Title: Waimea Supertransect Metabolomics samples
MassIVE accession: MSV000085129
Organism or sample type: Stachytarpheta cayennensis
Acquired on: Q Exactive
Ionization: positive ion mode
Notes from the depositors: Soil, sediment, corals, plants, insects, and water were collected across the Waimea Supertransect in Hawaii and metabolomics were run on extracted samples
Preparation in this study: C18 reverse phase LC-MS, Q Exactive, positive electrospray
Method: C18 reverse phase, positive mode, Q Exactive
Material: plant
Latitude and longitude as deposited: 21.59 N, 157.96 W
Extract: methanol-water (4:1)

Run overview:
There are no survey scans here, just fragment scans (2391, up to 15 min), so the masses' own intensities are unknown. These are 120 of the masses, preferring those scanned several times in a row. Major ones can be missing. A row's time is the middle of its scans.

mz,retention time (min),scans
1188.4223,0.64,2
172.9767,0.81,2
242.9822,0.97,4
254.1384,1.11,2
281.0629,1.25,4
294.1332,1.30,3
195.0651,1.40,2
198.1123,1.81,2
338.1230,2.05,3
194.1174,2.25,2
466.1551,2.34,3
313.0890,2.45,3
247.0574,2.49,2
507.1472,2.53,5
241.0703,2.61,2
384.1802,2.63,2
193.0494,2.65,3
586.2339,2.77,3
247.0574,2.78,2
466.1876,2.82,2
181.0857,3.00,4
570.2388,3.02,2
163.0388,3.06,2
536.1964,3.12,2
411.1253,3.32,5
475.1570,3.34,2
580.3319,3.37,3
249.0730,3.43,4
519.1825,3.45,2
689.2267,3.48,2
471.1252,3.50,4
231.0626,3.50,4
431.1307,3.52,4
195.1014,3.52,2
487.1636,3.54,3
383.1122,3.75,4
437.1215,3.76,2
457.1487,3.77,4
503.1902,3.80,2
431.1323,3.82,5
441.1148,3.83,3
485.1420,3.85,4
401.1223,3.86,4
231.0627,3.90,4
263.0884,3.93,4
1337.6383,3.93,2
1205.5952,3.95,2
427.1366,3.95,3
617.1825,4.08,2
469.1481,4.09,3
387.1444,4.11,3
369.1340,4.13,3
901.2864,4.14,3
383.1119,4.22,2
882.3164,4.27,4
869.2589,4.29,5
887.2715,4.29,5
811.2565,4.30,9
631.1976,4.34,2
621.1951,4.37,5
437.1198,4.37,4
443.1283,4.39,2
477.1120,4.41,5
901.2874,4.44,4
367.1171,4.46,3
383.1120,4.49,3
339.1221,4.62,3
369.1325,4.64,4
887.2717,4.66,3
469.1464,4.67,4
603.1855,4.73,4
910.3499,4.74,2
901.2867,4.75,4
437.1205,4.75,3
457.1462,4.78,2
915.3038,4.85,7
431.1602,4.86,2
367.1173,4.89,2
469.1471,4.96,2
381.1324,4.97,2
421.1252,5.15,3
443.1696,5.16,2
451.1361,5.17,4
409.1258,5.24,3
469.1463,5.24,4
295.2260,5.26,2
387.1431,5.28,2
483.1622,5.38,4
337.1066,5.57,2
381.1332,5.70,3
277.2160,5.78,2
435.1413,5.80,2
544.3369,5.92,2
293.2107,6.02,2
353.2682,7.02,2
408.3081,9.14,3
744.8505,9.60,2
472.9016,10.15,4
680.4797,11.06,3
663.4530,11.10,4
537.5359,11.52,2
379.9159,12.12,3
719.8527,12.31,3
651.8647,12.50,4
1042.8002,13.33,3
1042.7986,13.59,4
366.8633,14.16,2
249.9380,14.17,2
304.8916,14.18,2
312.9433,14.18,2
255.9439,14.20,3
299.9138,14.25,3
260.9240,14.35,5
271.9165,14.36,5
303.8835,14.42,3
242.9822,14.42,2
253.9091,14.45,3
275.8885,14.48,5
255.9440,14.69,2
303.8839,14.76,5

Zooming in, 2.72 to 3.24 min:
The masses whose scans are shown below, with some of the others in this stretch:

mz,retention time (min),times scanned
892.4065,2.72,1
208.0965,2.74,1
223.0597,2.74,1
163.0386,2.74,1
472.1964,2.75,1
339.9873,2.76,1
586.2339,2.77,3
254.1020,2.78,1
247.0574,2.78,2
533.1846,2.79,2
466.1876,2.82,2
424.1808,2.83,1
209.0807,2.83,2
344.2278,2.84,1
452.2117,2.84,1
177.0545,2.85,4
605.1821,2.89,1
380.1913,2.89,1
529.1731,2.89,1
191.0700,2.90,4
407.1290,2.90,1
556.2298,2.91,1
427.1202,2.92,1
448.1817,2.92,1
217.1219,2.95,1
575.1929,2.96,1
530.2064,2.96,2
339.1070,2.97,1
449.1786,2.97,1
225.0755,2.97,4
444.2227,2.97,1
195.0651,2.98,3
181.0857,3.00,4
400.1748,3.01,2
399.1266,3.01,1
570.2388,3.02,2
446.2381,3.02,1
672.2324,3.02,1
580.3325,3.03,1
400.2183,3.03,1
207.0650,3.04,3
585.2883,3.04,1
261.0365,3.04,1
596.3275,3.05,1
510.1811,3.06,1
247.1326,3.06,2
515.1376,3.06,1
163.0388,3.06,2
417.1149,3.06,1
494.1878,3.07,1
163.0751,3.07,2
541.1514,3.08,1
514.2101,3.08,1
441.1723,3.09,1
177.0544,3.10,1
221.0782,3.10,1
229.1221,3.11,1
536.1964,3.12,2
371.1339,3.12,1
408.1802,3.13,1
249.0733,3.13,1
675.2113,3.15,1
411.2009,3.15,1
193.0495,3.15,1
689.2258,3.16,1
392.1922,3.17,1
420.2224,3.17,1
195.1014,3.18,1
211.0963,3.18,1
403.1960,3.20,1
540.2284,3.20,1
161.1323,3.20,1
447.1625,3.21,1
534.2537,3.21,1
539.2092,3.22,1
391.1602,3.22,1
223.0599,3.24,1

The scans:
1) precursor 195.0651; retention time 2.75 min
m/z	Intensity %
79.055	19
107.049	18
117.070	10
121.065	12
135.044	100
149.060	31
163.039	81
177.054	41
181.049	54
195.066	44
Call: Composition C10H11O4+; not identified further.
Assigned peaks:
195.066 = precursor
181.049 = C9H9O4+ (CH2 lost)
177.054 = C10H9O3+ (H2O lost)
163.039 = C9H7O3+ (CH4O lost)
149.060 = C9H9O2+ (CH2O2 lost)
135.044 = C8H7O2+ (C2H4O2 lost)
121.065 = C8H9O+ (C2H2O3 lost)
117.070 = C9H9+ (CH2O4 lost)
107.049 = C7H7O+ (C3H4O3 lost)
79.055 = C6H7+ (C4H4O4 lost)

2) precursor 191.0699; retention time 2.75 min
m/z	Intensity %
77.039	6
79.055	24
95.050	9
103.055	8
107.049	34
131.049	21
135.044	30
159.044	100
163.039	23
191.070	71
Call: Composition C11H11O3+; not identified further.
Assigned peaks:
191.070 = precursor
163.039 = C9H7O3+ (C2H4 lost)
159.044 = C10H7O2+ (CH4O lost)
135.044 = C8H7O2+ (C3H4O lost)
131.049 = C9H7O+ (C2H4O2 lost)
107.049 = C7H7O+ (C4H4O2 lost)
103.055 = C8H7+ (C3H4O3 lost)
95.050 = C6H7O+ (C5H4O2 lost)
79.055 = C6H7+ (C5H4O3 lost)
77.039 = C6H5+ (C5H6O3 lost)

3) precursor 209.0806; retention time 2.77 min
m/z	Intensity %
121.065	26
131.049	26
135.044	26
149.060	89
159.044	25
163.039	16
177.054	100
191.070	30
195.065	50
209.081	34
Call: Composition C11H13O4+; not identified further. Possibly formed in the source.
Assigned peaks:
209.081 = precursor
195.065 = C10H11O4+ (CH2 lost)
191.070 = C11H11O3+ (H2O lost)
177.054 = C10H9O3+ (CH4O lost)
163.039 = C9H7O3+ (C2H6O lost)
159.044 = C10H7O2+
149.060 = C9H9O2+ (C2H4O2 lost)
135.044 = C8H7O2+ (C3H6O2 lost)
131.049 = C9H7O+ (C2H6O3 lost)
121.065 = C8H9O+ (C3H4O3 lost)

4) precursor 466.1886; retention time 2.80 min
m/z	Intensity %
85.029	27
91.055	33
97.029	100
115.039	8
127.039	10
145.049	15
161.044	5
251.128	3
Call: Best ion formula, uncertain: C17H33NNaO12+. This ion alone may not settle the call.
Assigned peaks:
161.044 = C6H9O5+
145.049 = C6H9O4+
127.039 = C6H7O3+
115.039 = C5H7O3+
97.029 = C5H5O2+
91.055 = C7H7+
85.029 = C4H5O2+

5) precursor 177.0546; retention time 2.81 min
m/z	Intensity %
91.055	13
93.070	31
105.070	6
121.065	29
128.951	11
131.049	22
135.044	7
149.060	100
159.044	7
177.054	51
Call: Composition C10H9O3+; not identified further. Class: Benzofurans.
Assigned peaks:
177.054 = precursor
159.044 = C10H7O2+ (H2O lost)
149.060 = C9H9O2+ (CO lost)
135.044 = C8H7O2+ (C2H2O lost)
131.049 = C9H7O+ (CH2O2 lost)
121.065 = C8H9O+ (C2O2 lost)
105.070 = C8H9+ (C2O3 lost)
93.070 = C7H9+ (C3O3 lost)
91.055 = C7H7+ (C3H2O3 lost)

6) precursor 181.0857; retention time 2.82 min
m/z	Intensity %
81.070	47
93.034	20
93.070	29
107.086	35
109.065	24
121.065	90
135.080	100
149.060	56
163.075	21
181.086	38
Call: Composition C10H13O3+; not identified further.
Assigned peaks:
181.086 = precursor
163.075 = C10H11O2+ (H2O lost)
149.060 = C9H9O2+ (CH4O lost)
135.080 = C9H11O+ (CH2O2 lost)
121.065 = C8H9O+ (C2H4O2 lost)
109.065 = C7H9O+ (C3H4O2 lost)
107.086 = C8H11+ (C2H2O3 lost)
93.070 = C7H9+ (C3H4O3 lost)
93.034 = C6H5O+ (C4H8O2 lost)
81.070 = C6H9+ (C4H4O3 lost)

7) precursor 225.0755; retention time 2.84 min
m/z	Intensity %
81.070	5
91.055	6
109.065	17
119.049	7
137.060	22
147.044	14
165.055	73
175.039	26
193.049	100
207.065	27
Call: Composition C11H13O5+; not identified further.
Assigned peaks:
207.065 = C11H11O4+ (H2O lost)
193.049 = C10H9O4+ (CH4O lost)
175.039 = C10H7O3+
165.055 = C9H9O3+ (C2H4O2 lost)
147.044 = C9H7O2+ (C2H6O3 lost)
137.060 = C8H9O2+ (C3H4O3 lost)
119.049 = C8H7O+ (C3H6O4 lost)
109.065 = C7H9O+ (C4H4O4 lost)
91.055 = C7H7+ (C4H6O5 lost)
81.070 = C6H9+ (C5H4O5 lost)

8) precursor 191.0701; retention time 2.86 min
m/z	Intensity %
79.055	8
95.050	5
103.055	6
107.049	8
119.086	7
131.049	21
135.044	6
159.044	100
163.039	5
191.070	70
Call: Composition C11H11O3+; not identified further.
Assigned peaks:
191.070 = precursor
163.039 = C9H7O3+ (C2H4 lost)
159.044 = C10H7O2+ (CH4O lost)
135.044 = C8H7O2+ (C3H4O lost)
131.049 = C9H7O+ (C2H4O2 lost)
119.086 = C9H11+ (C2O3 lost)
107.049 = C7H7O+ (C4H4O2 lost)
103.055 = C8H7+ (C3H4O3 lost)
95.050 = C6H7O+ (C5H4O2 lost)
79.055 = C6H7+ (C5H4O3 lost)

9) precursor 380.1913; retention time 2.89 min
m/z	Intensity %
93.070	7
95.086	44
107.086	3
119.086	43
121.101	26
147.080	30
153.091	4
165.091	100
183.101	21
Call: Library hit: CC1=C(COC2OC(CO)C(O)C(O)C2O)C(C(CO)C(=O)O)CC1; C16H26O9; [M+NH4]+. A positional isomer or stereoisomer could give the same spectrum. Class: Prenol lipids.
Assigned peaks:
183.101 = C10H15O3+ (C6H15NO6 lost)
165.091 = C10H13O2+
153.091 = C9H13O2+
147.080 = C10H11O+
121.101 = C9H13+
119.086 = C9H11+
107.086 = C8H11+
95.086 = C7H11+
93.070 = C7H9+

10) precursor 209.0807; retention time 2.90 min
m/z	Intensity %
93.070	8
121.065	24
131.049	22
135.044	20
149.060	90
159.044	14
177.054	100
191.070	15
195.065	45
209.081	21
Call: Composition C11H13O4+; not identified further. Possibly formed in the source.
Assigned peaks:
209.081 = precursor
195.065 = C10H11O4+ (CH2 lost)
191.070 = C11H11O3+ (H2O lost)
177.054 = C10H9O3+ (CH4O lost)
159.044 = C10H7O2+
149.060 = C9H9O2+ (C2H4O2 lost)
135.044 = C8H7O2+ (C3H6O2 lost)
131.049 = C9H7O+ (C2H6O3 lost)
121.065 = C8H9O+ (C3H4O3 lost)
93.070 = C7H9+ (C4H4O4 lost)

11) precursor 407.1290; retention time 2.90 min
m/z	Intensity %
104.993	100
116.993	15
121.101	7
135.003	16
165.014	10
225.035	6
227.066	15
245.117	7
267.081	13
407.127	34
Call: Elutes with scan 9, and together they fit one molecule, C16H26O9, as [M+NH4]+ there and [M+2Na-H]+ here. Without that clue: Precursor loses C6H12O6 to 227.066. Fragments with one fitting formula: 121.101 C9H13+. No formula scored well. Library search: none.

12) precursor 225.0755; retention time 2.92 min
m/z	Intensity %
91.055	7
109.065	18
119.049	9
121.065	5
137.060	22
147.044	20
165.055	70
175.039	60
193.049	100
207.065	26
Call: Composition C11H13O5+; not identified further.
Assigned peaks:
207.065 = C11H11O4+ (H2O lost)
193.049 = C10H9O4+ (CH4O lost)
175.039 = C10H7O3+
165.055 = C9H9O3+ (C2H4O2 lost)
147.044 = C9H7O2+ (C2H6O3 lost)
137.060 = C8H9O2+ (C3H4O3 lost)
121.065 = C8H9O+ (C3H4O4 lost)
119.049 = C8H7O+ (C3H6O4 lost)
109.065 = C7H9O+ (C4H4O4 lost)
91.055 = C7H7+ (C4H6O5 lost)

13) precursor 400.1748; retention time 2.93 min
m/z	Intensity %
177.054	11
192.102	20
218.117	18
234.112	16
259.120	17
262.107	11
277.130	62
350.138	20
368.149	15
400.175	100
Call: Best ion formula, uncertain: C22H26NO6+.
Assigned peaks:
400.175 = precursor
368.149 = C21H22NO5+ (CH4O lost)
350.138 = C21H20NO4+
277.130 = C15H19NO4+•
259.120 = C15H17NO3+•
234.112 = C13H16NO3+ (C9H10O3 lost)
218.117 = C13H16NO2+ (C9H10O4 lost)
192.102 = C11H14NO2+
177.054 = C10H9O3+

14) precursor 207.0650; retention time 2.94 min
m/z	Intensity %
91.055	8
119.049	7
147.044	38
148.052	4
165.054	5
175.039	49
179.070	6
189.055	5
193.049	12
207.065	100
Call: Composition C11H11O4+; not identified further.
Assigned peaks:
207.065 = precursor
193.049 = C10H9O4+ (CH2 lost)
189.055 = C11H9O3+ (H2O lost)
179.070 = C10H11O3+ (CO lost)
175.039 = C10H7O3+ (CH4O lost)
165.054 = C9H9O3+ (C2H2O lost)
147.044 = C9H7O2+ (C2H4O2 lost)
119.049 = C8H7O+ (C3H4O3 lost)
91.055 = C7H7+ (C4H4O4 lost)

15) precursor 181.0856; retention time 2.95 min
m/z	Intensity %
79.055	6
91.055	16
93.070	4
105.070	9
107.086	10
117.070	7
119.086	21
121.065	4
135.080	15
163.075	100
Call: Likely formula C10H12O3 ([M+H]+, ion C10H13O3+).
Assigned peaks:
163.075 = C10H11O2+ (H2O lost)
135.080 = C9H11O+ (CH2O2 lost)
121.065 = C8H9O+ (C2H4O2 lost)
119.086 = C9H11+ (CH2O3 lost)
117.070 = C9H9+ (CH2O2 + H2O lost)
107.086 = C8H11+ (C2H2O3 lost)
105.070 = C8H9+ (C2H4O3 lost)
93.070 = C7H9+ (C3H4O3 lost)
91.055 = C7H7+ (C3H6O3 lost)
79.055 = C6H7+ (C4H6O3 lost)

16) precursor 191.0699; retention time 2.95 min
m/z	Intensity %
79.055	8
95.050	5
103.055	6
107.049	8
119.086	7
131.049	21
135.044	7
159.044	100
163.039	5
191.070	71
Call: Composition C11H11O3+; not identified further.
Assigned peaks:
191.070 = precursor
163.039 = C9H7O3+ (C2H4 lost)
159.044 = C10H7O2+ (CH4O lost)
135.044 = C8H7O2+ (C3H4O lost)
131.049 = C9H7O+ (C2H4O2 lost)
119.086 = C9H11+ (C2O3 lost)
107.049 = C7H7O+ (C4H4O2 lost)
103.055 = C8H7+ (C3H4O3 lost)
95.050 = C6H7O+ (C5H4O2 lost)
79.055 = C6H7+ (C5H4O3 lost)

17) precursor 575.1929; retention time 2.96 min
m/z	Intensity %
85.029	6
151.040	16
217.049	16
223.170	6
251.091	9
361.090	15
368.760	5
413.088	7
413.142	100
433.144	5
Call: Best ion formula, uncertain: C23H36NaO15+. A better scan would help confirm this.
Assigned peaks:
413.142 = C17H26NaO10+ (C6H10O5 lost)
251.091 = C13H15O5+
223.170 = C14H23O2+
151.040 = C8H7O3+
85.029 = C4H5O2+

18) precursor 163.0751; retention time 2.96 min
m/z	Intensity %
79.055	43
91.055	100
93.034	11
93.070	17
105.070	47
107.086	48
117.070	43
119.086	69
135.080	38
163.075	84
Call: Appears at about the same time as scan 15, and the two masses fit one molecule, C10H12O3, as [M+H]+ there and [M+H-H2O]+ here. That would make the ion C10H11O2+.
Assigned peaks:
163.075 = precursor
135.080 = C9H11O+ (CO lost)
119.086 = C9H11+ (CO2 lost)
117.070 = C9H9+ (CH2O2 lost)
107.086 = C8H11+ (C2O2 lost)
105.070 = C8H9+ (C2H2O2 lost)
93.070 = C7H9+ (C3H2O2 lost)
93.034 = C6H5O+ (C4H6O lost)
91.055 = C7H7+ (C3H4O2 lost)
79.055 = C6H7+ (C4H4O2 lost)

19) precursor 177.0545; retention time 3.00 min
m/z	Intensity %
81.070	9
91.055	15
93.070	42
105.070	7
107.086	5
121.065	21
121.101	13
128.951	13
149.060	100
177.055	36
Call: Composition C10H9O3+; not identified further. Class: Benzofurans.
Assigned peaks:
177.055 = precursor
149.060 = C9H9O2+ (CO lost)
121.065 = C8H9O+ (C2O2 lost)
105.070 = C8H9+ (C2O3 lost)
93.070 = C7H9+ (C3O3 lost)
91.055 = C7H7+ (C3H2O3 lost)

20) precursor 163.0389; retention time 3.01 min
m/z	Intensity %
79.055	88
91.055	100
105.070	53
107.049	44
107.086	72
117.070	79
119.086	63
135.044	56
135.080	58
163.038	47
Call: Likely formula C9H6O3 ([M+H]+, ion C9H7O3+).

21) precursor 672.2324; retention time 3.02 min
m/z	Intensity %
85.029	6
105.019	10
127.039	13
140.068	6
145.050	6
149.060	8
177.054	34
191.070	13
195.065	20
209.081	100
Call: Likely formula C26H38O19 ([M+NH4]+, ion C26H42NO19+).
Assigned peaks:
209.081 = C11H13O4+
195.065 = C10H11O4+
191.070 = C11H11O3+
177.054 = C10H9O3+
149.060 = C9H9O2+
145.050 = C6H9O4+
127.039 = C6H7O3+
105.019 = C3H5O4+
85.029 = C4H5O2+

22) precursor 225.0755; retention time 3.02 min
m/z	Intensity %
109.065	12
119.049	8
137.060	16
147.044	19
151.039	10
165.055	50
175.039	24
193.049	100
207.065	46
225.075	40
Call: Composition C11H13O5+; not identified further.
Assigned peaks:
225.075 = precursor
207.065 = C11H11O4+ (H2O lost)
193.049 = C10H9O4+ (CH4O lost)
175.039 = C10H7O3+
165.055 = C9H9O3+ (C2H4O2 lost)
151.039 = C8H7O3+ (C3H6O2 lost)
147.044 = C9H7O2+ (C2H6O3 lost)
137.060 = C8H9O2+ (C3H4O3 lost)
119.049 = C8H7O+ (C3H6O4 lost)
109.065 = C7H9O+ (C4H4O4 lost)

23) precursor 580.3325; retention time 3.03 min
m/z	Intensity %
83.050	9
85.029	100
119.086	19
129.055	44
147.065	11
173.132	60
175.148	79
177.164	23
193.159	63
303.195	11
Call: Likely formula C27H46O12 ([M+NH4]+, ion C27H50NO12+).
Assigned peaks:
303.195 = C19H27O3+
193.159 = C13H21O+
177.164 = C13H21+
175.148 = C13H19+
173.132 = C13H17+
147.065 = C6H11O4+
129.055 = C6H9O3+
119.086 = C9H11+
85.029 = C4H5O2+
83.050 = C5H7O+

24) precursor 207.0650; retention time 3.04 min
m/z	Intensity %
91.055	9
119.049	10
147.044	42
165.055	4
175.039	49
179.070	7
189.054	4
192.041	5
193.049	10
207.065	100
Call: Composition C11H11O4+; not identified further.
Assigned peaks:
207.065 = precursor
193.049 = C10H9O4+ (CH2 lost)
189.054 = C11H9O3+ (H2O lost)
179.070 = C10H11O3+ (CO lost)
175.039 = C10H7O3+ (CH4O lost)
165.055 = C9H9O3+ (C2H2O lost)
147.044 = C9H7O2+ (C2H4O2 lost)
119.049 = C8H7O+ (C3H4O3 lost)
91.055 = C7H7+ (C4H4O4 lost)

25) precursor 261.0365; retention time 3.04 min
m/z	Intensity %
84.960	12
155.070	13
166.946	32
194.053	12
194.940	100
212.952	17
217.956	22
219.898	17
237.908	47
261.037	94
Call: Likely inorganic or metal-containing ion.

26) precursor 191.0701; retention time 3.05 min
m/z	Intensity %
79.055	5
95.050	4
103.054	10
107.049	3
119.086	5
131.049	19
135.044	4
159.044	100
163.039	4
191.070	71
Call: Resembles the [M+H-H2O]+ spectrum of IsoFerulic acid (COc1ccc(C=CC(=O)O)cc1O, m/z 177.0546); the precursor differs by +CH2. That gives C11H11O3+. The link is tentative.
Assigned peaks:
191.070 = precursor
163.039 = C9H7O3+ (C2H4 lost)
159.044 = C10H7O2+ (CH4O lost)
135.044 = C8H7O2+ (C3H4O lost)
131.049 = C9H7O+ (C2H4O2 lost)
119.086 = C9H11+ (C2O3 lost)
103.054 = C8H7+ (C3H4O3 lost)

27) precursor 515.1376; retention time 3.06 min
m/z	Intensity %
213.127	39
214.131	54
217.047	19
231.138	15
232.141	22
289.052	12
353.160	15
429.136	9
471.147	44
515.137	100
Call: Likely formula C20H28O14 ([M+Na]+, ion C20H28NaO14+).
Ranked candidates for C20H28O14 [M+Na]+:
COC(=O)C1=COC(OC2OC(COC(=O)CC(=O)O)C(O)C(O)C2O)C2C1C(O)CC2(C)O (in silico) (15%)
something else (85%)
Assigned peaks:
515.137 = precursor
471.147 = C19H28NaO12+ (CO2 lost)
429.136 = C17H26NaO11+ (C3H2O3 lost)
353.160 = C18H25O7+ (C2H3NaO7 lost)
231.138 = C15H19O2+
217.047 = C10H10NaO4+
213.127 = C15H17O+

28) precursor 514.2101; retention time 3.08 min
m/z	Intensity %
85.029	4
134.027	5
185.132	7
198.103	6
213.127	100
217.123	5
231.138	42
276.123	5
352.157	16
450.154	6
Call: Likely formula C24H35NO9S ([M+H]+, ion C24H36NO9S+). A better scan would help confirm this.
Assigned peaks:
352.157 = C18H26NO4S+ (C6H10O5 lost)
276.123 = C15H18NO4+
231.138 = C15H19O2+
217.123 = C14H17O2+
213.127 = C15H17O+
185.132 = C14H17+
134.027 = C4H8NO2S+

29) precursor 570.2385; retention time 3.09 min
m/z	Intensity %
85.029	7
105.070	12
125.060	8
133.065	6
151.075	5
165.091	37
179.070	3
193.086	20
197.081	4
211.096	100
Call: Likely formula C23H36O15 ([M+NH4]+, ion C23H40NO15+). Class: Prenol lipids.
Assigned peaks:
211.096 = C11H15O4+
197.081 = C10H13O4+
193.086 = C11H13O3+
165.091 = C10H13O2+
151.075 = C9H11O2+
133.065 = C9H9O+
125.060 = C7H9O2+
105.070 = C8H9+
85.029 = C4H5O2+

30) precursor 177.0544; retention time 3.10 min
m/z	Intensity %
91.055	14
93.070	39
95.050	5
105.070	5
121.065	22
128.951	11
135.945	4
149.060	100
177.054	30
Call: Composition C10H9O3+; not identified further. Class: Benzofurans.
Assigned peaks:
177.054 = precursor
149.060 = C9H9O2+ (CO lost)
121.065 = C8H9O+ (C2O2 lost)
105.070 = C8H9+ (C2O3 lost)
95.050 = C6H7O+ (C4H2O2 lost)
93.070 = C7H9+ (C3O3 lost)
91.055 = C7H7+ (C3H2O3 lost)

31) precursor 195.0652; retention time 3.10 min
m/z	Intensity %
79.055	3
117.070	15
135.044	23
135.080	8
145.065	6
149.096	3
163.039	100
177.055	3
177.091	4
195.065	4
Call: Composition C10H11O4+; not identified further.
Assigned peaks:
195.065 = precursor
163.039 = C9H7O3+ (CH4O lost)
135.044 = C8H7O2+ (C2H4O2 lost)
117.070 = C9H9+ (CH2O4 lost)

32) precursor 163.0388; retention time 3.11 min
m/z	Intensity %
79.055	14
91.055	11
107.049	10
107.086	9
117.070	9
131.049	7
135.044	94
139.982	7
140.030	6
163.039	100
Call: Composition C9H7O3+; not identified further.
Assigned peaks:
163.039 = precursor
135.044 = C8H7O2+ (CO lost)
107.049 = C7H7O+ (C2O2 lost)
91.055 = C7H7+ (C2O3 lost)
79.055 = C6H7+ (C3O3 lost)

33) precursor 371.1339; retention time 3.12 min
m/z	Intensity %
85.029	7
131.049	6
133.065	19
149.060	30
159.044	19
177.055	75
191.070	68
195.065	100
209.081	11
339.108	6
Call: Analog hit: Dehydrologanin | COC(=O)C1=COC(OC2OC(CO)C(O)C(O)C2O)C2C(C)C(=O)CC12 | [M+H]+ | delta -18.0106 | -H2O. Ion formula C17H23O9+. Treat the relationship as a lead only.
Assigned peaks:
339.108 = C16H19O8+ (CH4O lost)
209.081 = C11H13O4+ (C6H10O5 lost)
195.065 = C10H11O4+ (C7H12O5 lost)
191.070 = C11H11O3+ (C6H12O6 lost)
177.055 = C10H9O3+ (C7H14O6 lost)
159.044 = C10H7O2+
149.060 = C9H9O2+
133.065 = C9H9O+
131.049 = C9H7O+

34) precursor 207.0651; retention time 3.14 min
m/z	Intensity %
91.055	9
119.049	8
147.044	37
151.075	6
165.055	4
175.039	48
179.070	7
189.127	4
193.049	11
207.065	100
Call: Composition C11H11O4+; not identified further.
Assigned peaks:
207.065 = precursor
193.049 = C10H9O4+ (CH2 lost)
179.070 = C10H11O3+ (CO lost)
175.039 = C10H7O3+ (CH4O lost)
165.055 = C9H9O3+ (C2H2O lost)
151.075 = C9H11O2+ (C2O2 lost)
147.044 = C9H7O2+ (C2H4O2 lost)
119.049 = C8H7O+ (C3H4O3 lost)
91.055 = C7H7+ (C4H4O4 lost)

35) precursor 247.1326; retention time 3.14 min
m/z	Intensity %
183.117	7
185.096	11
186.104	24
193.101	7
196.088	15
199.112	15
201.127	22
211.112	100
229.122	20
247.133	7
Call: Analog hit: Zaluzanin C, 15-hydroxy | C=C1C(=O)OC2C1CCC(=C)C1CC(O)C(CO)C12 | [M+H]+ | delta -18.0106 | -H2O. Ion formula C15H19O3+. Treat the relationship as a lead only.
Assigned peaks:
247.133 = precursor
229.122 = C15H17O2+ (H2O lost)
211.112 = C15H15O+ (2 H2O lost)
201.127 = C14H17O+ (CH2O2 lost)
199.112 = C14H15O+ (CH4O2 lost)
193.101 = C15H13+ (3 H2O lost)
185.096 = C13H13O+ (C2H6O2 lost)
183.117 = C14H15+ (CH2O2 + H2O lost)

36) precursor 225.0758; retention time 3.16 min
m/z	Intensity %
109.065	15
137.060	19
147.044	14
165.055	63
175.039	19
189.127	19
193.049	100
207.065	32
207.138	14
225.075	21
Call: Composition C11H13O5+; not identified further.
Assigned peaks:
225.075 = precursor
207.065 = C11H11O4+ (H2O lost)
193.049 = C10H9O4+ (CH4O lost)
175.039 = C10H7O3+
165.055 = C9H9O3+ (C2H4O2 lost)
147.044 = C9H7O2+ (C2H6O3 lost)
137.060 = C8H9O2+ (C3H4O3 lost)
109.065 = C7H9O+ (C4H4O4 lost)

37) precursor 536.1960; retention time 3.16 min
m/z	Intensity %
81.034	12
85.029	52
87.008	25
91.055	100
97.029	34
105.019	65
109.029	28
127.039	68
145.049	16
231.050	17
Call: Likely formula C22H30O14 ([M+NH4]+, ion C22H34NO14+). Class: Organooxygen compounds.
Assigned peaks:
231.050 = C9H11O7+
145.049 = C6H9O4+
127.039 = C6H7O3+
109.029 = C6H5O2+
105.019 = C3H5O4+
97.029 = C5H5O2+
91.055 = C7H7+
87.008 = C3H3O3+
85.029 = C4H5O2+
81.034 = C5H5O+

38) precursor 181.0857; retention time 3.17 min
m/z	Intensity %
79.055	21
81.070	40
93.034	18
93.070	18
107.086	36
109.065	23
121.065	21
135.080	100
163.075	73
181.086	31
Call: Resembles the [M+H]+ spectrum of Terrecyclic Acid (C=C1C(=O)CC2C3CCC(C(=O)O)C12CC3(C)C, m/z 249.1485); the precursor differs by -C5H8. So [M+H]+ of C10H12O3. Treat the relationship as a lead only.
Assigned peaks:
181.086 = precursor
163.075 = C10H11O2+ (H2O lost)
135.080 = C9H11O+ (CH2O2 lost)
121.065 = C8H9O+ (C2H4O2 lost)
109.065 = C7H9O+ (C3H4O2 lost)
107.086 = C8H11+ (C2H2O3 lost)
93.070 = C7H9+ (C3H4O3 lost)
93.034 = C6H5O+ (C4H8O2 lost)
79.055 = C6H7+ (C4H6O3 lost)

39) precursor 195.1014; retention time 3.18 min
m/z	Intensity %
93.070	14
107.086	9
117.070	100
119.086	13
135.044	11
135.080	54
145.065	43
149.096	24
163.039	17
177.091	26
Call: Composition C11H15O3+; not identified further.
Assigned peaks:
177.091 = C11H13O2+ (H2O lost)
149.096 = C10H13O+ (CH2O2 lost)
145.065 = C10H9O+
135.080 = C9H11O+ (C2H4O2 lost)
135.044 = C8H7O2+ (C3H8O lost)
119.086 = C9H11+ (C2H4O3 lost)
117.070 = C9H9+ (C2H6O3 lost)
107.086 = C8H11+ (C3H4O3 lost)
93.070 = C7H9+ (C4H6O3 lost)

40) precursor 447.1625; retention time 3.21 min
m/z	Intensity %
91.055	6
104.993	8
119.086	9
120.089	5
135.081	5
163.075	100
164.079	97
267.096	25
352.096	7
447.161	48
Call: Best ion formula, uncertain: C21H28NaO9+.

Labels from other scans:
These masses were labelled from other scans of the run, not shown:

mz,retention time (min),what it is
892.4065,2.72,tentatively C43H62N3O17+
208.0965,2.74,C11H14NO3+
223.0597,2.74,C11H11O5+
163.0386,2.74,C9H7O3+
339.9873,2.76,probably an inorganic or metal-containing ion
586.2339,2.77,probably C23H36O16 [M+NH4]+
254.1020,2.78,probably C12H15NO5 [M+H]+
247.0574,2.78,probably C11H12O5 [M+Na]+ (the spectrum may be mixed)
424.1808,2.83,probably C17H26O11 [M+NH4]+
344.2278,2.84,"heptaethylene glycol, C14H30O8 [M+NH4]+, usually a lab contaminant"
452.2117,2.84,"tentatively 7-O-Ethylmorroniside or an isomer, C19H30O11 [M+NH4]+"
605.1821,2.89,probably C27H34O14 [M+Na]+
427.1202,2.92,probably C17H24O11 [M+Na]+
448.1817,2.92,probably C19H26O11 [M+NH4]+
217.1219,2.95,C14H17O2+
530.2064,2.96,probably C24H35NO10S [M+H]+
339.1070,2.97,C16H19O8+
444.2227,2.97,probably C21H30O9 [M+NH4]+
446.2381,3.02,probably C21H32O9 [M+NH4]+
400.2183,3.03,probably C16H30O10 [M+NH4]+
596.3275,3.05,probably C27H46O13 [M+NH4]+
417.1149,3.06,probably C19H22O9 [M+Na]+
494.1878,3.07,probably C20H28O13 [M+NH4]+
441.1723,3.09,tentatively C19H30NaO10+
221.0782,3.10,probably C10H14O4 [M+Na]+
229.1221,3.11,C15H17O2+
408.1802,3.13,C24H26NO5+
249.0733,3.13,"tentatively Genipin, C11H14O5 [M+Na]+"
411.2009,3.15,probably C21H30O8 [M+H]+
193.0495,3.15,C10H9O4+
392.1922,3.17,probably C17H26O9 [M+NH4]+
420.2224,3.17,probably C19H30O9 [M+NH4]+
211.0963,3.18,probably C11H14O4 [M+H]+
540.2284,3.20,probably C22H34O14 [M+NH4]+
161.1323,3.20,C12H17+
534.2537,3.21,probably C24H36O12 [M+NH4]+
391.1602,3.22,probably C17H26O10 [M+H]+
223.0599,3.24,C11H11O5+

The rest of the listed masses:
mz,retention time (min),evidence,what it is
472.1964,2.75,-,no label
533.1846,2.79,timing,probably [M+H-2H2O]+ of the molecule that gives 586.2339 (C23H36O16)
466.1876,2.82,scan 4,tentatively C17H33NNaO12+
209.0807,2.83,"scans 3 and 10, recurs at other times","C11H13O4+ (perhaps background, or a peak's tail)"
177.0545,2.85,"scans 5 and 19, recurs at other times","C10H9O3+ (perhaps background, or a peak's tail)"
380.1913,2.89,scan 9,"putatively CC1=C(COC2OC(CO)C(O)C(O)C2O)C(C(CO)C(=O)O)CC1 or an isomer, C16H26O9 [M+NH4]+"
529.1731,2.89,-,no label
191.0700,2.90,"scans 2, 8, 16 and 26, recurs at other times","C11H11O3+ (perhaps background, or a peak's tail)"
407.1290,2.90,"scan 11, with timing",probably [M+2Na-H]+ of the molecule that gives 380.1913 (C16H26O9)
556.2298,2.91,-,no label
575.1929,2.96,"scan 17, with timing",probably [M+Na]+ of the molecule that gives 570.2388 (C23H36O15)
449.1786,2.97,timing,probably [M+Na]+ of the molecule that gives 444.2227 (C21H30O9)
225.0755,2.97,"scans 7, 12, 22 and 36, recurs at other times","C11H13O5+ (perhaps background, or a peak's tail)"
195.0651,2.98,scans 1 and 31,C10H11O4+
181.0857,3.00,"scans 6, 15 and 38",probably C10H12O3 [M+H]+
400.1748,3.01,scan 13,tentatively C22H26NO6+
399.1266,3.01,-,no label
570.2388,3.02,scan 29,probably C23H36O15 [M+NH4]+
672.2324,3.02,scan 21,probably C26H38O19 [M+NH4]+
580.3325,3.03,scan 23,probably C27H46O12 [M+NH4]+
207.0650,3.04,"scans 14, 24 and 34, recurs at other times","C11H11O4+ (perhaps background, or a peak's tail)"
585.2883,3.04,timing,probably [M+Na]+ of the molecule that gives 580.3325 (C27H46O12)
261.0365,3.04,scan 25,probably an inorganic or metal-containing ion
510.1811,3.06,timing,probably [M+NH4]+ of the molecule that gives 515.1376 (C20H28O14)
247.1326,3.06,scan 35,C15H19O3+
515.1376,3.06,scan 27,probably C20H28O14 [M+Na]+
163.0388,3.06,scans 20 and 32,probably C9H6O3 [M+H]+
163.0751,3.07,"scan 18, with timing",probably [M+H-H2O]+ of the molecule that gives 181.0857 (C10H12O3)
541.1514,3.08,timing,probably [M+Na]+ of the molecule that gives 536.1964 (C22H30O14)
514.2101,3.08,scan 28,probably C24H35NO9S [M+H]+
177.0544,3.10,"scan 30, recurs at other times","C10H9O3+ (perhaps background, or a peak's tail)"
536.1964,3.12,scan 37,probably C22H30O14 [M+NH4]+
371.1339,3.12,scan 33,C17H23O9+
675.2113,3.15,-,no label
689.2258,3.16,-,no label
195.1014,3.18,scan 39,C11H15O3+
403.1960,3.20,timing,probably [M+H]+ of the molecule that gives 420.2224 (C19H30O9)
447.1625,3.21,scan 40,tentatively C21H28NaO9+
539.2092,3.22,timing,probably [M+Na]+ of the molecule that gives 534.2537 (C24H36O12)

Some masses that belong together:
- At 2.77 min, 2 masses probably come from one molecule, C23H36O16: 586.2339 [M+NH4]+ and 533.1846 [M+H-2H2O]+.
- At 2.89 min, 2 masses probably come from one molecule, putatively CC1=C(COC2OC(CO)C(O)C(O)C2O)C(C(CO)C(=O)O)CC1 or an isomer (C16H26O9): 380.1913 [M+NH4]+ and 407.1290 [M+2Na-H]+.
- At 2.97 min, 2 masses probably come from one molecule, C21H30O9: 444.2227 [M+NH4]+ and 449.1786 [M+Na]+.
- At 3.00 min, 2 masses probably come from one molecule, C10H12O3: 181.0857 [M+H]+ and 163.0751 [M+H-H2O]+.
- At 3.02 min, 2 masses probably come from one molecule, C23H36O15: 570.2388 [M+NH4]+ and 575.1929 [M+Na]+.
- At 3.03 min, 2 masses probably come from one molecule, C27H46O12: 580.3325 [M+NH4]+ and 585.2883 [M+Na]+.
- At 3.06 min, 2 masses probably come from one molecule, C20H28O14: 515.1376 [M+Na]+ and 510.1811 [M+NH4]+.
- At 3.12 min, 2 masses probably come from one molecule, C22H30O14: 536.1964 [M+NH4]+ and 541.1514 [M+Na]+.
- At 3.17 min, 2 masses probably come from one molecule, C19H30O9: 420.2224 [M+NH4]+ and 403.1960 [M+H]+.
- At 3.21 min, 2 masses probably come from one molecule, C24H36O12: 534.2537 [M+NH4]+ and 539.2092 [M+Na]+.